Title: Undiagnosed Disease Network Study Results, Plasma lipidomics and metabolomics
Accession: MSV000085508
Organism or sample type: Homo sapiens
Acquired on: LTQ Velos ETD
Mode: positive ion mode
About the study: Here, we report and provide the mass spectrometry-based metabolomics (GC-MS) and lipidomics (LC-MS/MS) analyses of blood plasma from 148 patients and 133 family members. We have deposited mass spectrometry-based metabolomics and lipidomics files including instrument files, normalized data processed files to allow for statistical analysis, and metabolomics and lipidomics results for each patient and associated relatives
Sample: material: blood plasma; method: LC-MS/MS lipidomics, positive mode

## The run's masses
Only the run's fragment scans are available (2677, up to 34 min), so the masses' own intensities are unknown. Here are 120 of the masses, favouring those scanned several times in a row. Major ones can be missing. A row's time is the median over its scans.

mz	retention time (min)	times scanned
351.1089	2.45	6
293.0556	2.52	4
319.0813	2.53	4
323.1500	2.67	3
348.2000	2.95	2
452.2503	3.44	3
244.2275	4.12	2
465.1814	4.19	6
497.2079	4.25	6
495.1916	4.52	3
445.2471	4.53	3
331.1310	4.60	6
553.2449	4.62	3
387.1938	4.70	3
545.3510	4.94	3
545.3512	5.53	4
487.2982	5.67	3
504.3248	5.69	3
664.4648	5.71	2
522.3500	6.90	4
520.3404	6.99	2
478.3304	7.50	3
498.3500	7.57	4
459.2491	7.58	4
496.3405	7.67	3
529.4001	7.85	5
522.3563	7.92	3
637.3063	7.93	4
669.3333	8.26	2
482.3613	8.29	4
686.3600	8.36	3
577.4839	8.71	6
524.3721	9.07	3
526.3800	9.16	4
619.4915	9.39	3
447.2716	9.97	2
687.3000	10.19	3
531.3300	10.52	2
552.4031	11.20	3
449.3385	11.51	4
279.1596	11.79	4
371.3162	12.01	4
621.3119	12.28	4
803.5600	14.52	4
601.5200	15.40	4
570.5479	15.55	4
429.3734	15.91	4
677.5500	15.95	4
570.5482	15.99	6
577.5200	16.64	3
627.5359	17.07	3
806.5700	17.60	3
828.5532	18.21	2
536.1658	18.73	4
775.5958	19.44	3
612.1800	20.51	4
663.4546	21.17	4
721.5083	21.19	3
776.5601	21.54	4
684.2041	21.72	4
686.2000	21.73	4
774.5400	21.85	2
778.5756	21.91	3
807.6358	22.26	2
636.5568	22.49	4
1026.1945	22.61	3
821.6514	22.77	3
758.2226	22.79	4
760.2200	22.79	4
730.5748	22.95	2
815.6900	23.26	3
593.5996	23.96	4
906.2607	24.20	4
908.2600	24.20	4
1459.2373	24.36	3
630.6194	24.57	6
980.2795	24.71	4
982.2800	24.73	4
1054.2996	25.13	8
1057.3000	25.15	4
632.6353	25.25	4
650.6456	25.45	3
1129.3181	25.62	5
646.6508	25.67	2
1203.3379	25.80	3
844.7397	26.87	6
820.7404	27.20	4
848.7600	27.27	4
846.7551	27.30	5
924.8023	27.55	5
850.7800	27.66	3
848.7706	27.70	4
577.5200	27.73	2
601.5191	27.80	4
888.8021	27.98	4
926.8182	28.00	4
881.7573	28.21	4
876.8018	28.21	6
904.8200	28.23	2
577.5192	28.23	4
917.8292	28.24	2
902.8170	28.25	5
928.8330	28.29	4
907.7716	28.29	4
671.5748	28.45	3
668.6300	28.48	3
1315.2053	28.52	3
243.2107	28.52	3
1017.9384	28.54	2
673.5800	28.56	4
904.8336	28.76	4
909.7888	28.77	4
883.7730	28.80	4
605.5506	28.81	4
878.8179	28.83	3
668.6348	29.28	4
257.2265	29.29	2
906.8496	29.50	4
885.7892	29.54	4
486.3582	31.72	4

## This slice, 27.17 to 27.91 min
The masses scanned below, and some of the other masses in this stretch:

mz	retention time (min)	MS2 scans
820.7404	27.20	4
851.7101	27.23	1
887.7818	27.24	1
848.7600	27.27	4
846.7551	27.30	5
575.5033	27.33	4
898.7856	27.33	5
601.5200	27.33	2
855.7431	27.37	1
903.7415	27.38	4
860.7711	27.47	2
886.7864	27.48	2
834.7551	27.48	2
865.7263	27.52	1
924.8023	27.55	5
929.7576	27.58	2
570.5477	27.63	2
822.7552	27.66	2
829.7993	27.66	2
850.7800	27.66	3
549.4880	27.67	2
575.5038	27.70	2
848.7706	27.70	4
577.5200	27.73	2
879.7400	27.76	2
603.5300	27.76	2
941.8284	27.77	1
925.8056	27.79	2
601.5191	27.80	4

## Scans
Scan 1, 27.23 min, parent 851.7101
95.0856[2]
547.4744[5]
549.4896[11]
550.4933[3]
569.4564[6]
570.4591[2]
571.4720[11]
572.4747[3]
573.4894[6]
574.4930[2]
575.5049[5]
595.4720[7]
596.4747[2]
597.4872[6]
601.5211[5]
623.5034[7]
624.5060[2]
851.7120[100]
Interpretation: Best ion formula, uncertain: C53H96NaO6+.

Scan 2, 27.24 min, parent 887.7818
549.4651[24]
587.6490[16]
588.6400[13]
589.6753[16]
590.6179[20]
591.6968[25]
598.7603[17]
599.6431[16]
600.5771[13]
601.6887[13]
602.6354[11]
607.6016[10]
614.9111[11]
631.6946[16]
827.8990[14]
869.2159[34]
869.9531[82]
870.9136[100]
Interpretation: Best ion formula, uncertain: C55H103N2O6+. Another ion of the same compound would help confirm this.

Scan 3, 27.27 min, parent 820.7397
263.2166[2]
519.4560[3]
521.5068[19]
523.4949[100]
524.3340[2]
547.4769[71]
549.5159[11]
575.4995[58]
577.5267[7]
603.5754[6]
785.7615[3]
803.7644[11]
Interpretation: The ion is C51H98NO6+.

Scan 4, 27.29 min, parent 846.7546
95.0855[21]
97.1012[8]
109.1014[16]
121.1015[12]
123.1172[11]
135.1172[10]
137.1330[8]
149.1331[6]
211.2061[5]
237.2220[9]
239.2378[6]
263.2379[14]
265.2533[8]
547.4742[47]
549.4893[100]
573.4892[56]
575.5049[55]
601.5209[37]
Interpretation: [M+NH4]+ of TG 50:3, C53H96O6 (rule-based lipid annotation). Sum composition; the individual chains are not resolved.

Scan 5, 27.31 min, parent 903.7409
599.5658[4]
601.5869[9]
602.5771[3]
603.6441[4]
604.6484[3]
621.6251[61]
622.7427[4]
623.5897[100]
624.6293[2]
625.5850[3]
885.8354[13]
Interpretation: The ion is C57H100NaO6+. A better scan would help confirm this.

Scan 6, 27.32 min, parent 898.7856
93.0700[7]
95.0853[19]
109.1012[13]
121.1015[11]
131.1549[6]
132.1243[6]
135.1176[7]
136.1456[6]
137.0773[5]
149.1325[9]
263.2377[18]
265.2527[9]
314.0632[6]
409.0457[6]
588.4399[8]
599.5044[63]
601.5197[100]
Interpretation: Level 3: TG 54:5 | C57H100O6 | [M+NH4]+. Sum composition; the individual chains are not resolved.

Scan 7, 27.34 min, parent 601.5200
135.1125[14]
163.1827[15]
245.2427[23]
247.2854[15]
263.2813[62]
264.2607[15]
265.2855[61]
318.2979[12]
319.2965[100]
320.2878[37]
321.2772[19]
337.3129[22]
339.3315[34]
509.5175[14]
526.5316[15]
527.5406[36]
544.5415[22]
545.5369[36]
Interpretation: Best ion formula, uncertain: C39H69O4+.

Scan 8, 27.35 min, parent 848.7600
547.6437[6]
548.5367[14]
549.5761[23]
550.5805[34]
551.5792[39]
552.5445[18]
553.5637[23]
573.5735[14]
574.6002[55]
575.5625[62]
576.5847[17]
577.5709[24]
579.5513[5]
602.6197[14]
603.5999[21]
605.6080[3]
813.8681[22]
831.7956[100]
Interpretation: Best ion formula, uncertain: C53H100NO6+. What was isolated is the M+2 isotope of that ion.

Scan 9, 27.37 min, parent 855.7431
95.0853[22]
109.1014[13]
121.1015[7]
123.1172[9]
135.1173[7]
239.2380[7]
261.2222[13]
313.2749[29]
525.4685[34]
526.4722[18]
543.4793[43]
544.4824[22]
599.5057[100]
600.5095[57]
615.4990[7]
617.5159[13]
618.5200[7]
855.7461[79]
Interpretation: Ion C55H99O6+, likely [M+H]+ of C55H98O6; structure open.

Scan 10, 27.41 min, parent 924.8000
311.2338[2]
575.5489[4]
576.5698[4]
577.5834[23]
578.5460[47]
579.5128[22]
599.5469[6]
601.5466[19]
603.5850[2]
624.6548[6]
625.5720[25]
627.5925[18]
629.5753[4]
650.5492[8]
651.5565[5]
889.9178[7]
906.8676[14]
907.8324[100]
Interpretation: Best ion formula, uncertain: C59H106NO6+.

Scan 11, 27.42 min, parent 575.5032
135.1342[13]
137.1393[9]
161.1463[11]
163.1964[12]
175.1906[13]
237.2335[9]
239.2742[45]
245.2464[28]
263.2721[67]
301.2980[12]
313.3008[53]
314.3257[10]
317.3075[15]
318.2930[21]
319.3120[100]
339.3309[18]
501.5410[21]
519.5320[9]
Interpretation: The ion is C37H67O4+. A better scan would help confirm this.

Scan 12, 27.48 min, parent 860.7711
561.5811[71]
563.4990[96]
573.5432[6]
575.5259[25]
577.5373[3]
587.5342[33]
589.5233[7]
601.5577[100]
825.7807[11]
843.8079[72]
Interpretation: The ion is C54H102NO6+. A better scan would help confirm this.

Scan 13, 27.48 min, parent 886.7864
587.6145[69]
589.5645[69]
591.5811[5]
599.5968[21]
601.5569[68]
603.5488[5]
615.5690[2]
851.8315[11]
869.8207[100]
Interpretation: Best ion formula, uncertain: C56H104NO6+. A better scan would help confirm this.

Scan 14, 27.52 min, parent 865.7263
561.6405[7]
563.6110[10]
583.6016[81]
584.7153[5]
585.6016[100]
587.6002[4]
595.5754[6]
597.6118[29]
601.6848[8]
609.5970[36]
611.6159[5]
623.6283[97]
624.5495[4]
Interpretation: Best ion formula, uncertain: C54H98NaO6+. Another ion of the same compound would help confirm this.

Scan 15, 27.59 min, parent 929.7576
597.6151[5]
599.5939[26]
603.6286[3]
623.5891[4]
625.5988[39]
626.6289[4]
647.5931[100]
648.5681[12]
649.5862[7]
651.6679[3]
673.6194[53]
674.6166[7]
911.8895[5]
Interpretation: The ion is C59H102NaO6+. A better scan would help confirm this.

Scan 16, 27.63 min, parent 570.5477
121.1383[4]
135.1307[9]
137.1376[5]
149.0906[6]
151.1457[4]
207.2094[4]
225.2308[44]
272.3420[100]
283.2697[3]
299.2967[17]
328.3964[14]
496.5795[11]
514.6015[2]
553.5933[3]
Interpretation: Best ion formula, uncertain: C35H72NO4+. A better scan would help confirm this.

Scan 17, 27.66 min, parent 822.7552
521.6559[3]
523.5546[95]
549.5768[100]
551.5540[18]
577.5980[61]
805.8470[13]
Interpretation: The ion is C51H100NO6+. A better scan would help confirm this.

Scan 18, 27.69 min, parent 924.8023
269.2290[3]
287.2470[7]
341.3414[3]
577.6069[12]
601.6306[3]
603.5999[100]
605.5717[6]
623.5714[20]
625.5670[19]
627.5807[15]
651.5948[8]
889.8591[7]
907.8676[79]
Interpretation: Best ion formula, uncertain: C59H106NO6+.

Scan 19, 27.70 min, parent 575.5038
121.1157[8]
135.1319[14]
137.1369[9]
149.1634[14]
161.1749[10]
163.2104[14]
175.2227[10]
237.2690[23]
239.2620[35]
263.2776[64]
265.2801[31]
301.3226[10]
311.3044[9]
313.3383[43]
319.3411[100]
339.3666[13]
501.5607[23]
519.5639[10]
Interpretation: The ion is C37H67O4+. A better scan would help confirm this.

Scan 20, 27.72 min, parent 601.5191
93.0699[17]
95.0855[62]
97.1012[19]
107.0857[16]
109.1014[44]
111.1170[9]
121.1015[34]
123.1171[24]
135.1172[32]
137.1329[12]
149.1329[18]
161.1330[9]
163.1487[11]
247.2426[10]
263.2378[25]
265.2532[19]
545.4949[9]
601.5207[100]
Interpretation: Best ion formula, uncertain: C39H69O4+.

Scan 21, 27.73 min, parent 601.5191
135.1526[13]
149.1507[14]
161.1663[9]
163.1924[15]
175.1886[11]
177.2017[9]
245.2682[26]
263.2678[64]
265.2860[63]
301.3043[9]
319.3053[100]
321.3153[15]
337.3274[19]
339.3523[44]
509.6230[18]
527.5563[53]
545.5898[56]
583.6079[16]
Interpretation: Best ion formula, uncertain: C39H69O4+. Some main peaks are unassigned, so the spectrum may be mixed.

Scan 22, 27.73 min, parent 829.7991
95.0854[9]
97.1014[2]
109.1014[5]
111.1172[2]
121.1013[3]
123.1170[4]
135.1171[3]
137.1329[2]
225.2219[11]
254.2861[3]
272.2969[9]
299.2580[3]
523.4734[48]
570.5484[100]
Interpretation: Low-mass fragments fit 109.1014 C8H13+, 95.0854 C7H11+.

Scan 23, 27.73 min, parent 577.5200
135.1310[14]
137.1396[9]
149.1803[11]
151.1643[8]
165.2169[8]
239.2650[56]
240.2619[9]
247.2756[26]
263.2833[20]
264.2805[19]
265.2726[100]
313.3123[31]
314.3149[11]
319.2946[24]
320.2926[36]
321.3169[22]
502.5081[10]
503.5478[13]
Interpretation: Best ion formula, uncertain: C37H69O4+.

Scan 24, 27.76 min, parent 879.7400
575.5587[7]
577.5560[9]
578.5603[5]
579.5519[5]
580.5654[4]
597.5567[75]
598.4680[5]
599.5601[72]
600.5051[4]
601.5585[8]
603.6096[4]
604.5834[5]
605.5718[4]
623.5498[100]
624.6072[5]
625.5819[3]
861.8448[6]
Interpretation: The ion is C55H100NaO6+. A better scan would help confirm this.

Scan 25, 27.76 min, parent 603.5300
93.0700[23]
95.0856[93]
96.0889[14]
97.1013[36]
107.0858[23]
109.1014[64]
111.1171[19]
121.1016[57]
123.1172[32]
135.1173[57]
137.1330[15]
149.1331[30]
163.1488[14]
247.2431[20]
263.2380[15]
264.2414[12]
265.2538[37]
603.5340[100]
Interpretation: Ranked ion formulas (unconfirmed): C34H71N2O6+, score 0.40. Low-mass fragments fit 135.1173 C10H15+, 121.1016 C9H13+, 109.1014 C8H13+, 97.1013 C7H13+, 95.0856 C7H11+.

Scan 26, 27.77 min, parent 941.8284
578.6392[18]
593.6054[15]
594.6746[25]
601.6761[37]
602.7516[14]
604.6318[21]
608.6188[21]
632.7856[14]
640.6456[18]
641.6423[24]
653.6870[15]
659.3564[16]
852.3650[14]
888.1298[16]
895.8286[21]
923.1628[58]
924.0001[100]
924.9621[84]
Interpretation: Best ion formula, uncertain: C59H109N2O6+. Another ion of the same compound would help confirm this.

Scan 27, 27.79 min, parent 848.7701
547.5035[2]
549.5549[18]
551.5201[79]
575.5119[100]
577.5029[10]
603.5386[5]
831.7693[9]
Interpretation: The ion is C53H102NO6+. A better scan would help confirm this.

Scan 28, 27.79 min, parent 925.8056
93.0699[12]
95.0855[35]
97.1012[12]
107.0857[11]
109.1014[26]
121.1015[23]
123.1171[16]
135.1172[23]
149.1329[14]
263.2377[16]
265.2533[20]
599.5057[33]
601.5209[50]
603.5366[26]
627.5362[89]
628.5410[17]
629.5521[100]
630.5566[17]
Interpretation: Best ion formula, uncertain: C59H106NO6+.

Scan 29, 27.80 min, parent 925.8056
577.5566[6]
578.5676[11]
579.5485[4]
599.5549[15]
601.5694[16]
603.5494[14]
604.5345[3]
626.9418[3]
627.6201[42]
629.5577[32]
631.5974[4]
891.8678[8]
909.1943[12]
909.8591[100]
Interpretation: Best ion formula, uncertain: C59H106NO6+. What was isolated is the M+1 isotope of that ion.

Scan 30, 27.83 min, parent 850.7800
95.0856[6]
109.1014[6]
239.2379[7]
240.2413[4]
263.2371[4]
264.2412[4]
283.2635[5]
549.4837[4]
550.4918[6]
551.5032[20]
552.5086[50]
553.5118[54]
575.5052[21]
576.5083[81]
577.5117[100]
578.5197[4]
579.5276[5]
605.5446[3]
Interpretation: The ion is C53H102NO6+. What was isolated is the M+2 isotope of that ion.

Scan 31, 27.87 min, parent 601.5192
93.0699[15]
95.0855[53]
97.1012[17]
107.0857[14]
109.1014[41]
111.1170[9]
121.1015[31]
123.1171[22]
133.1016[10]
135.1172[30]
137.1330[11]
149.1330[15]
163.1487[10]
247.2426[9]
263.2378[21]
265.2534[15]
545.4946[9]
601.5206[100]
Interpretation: Best ion formula, uncertain: C39H69O4+.

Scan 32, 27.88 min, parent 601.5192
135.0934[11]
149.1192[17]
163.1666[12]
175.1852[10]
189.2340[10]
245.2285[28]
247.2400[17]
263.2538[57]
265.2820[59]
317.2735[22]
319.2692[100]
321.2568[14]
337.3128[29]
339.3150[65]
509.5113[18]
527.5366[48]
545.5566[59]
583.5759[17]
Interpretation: Best ion formula, uncertain: C39H69O4+. Some main peaks are unassigned, so the spectrum may be mixed.

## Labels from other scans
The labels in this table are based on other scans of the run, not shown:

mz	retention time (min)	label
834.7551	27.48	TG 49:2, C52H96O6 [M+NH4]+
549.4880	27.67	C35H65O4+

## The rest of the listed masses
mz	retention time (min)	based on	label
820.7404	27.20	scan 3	probably C51H98NO6+
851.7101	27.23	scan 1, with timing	probably [M+Na]+ of the molecule that gives 846.7551 (TG 50:3)
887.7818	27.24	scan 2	tentatively C55H103N2O6+
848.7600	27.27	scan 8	perhaps an isotope peak of C53H100NO6+
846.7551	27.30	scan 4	TG 50:3, C53H96O6 [M+NH4]+
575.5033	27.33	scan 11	probably C37H67O4+
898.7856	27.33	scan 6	TG 54:5, C57H100O6 [M+NH4]+
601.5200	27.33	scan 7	tentatively C39H69O4+
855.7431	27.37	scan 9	probably C55H98O6 [M+H]+
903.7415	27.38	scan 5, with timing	probably [M+Na]+ of the molecule that gives 898.7856 (TG 54:5)
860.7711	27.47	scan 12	probably C54H102NO6+
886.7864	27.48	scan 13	tentatively C56H104NO6+
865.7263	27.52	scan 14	tentatively C54H98NaO6+
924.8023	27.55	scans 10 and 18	tentatively C59H106NO6+
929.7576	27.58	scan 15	probably C59H102NaO6+
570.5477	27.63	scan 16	tentatively C35H72NO4+
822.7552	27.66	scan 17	probably C51H100NO6+
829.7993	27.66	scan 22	unknown
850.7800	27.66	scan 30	perhaps an isotope peak of C53H102NO6+
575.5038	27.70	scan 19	probably C37H67O4+
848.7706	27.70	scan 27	probably C53H102NO6+
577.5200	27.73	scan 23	tentatively C37H69O4+
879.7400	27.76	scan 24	probably C55H100NaO6+
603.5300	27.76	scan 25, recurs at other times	unknown (perhaps background, or a peak's tail)
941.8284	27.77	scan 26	tentatively C59H109N2O6+
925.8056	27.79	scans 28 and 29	perhaps an isotope peak of C59H106NO6+
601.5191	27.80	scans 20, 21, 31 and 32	tentatively C39H69O4+

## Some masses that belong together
- At 27.30 min, 2 masses probably come from one molecule, TG 50:3 (C53H96O6): 846.7551 [M+NH4]+ and 851.7101 [M+Na]+.
- At 27.33 min, 2 masses probably come from one molecule, TG 54:5 (C57H100O6): 898.7856 [M+NH4]+ and 903.7415 [M+Na]+.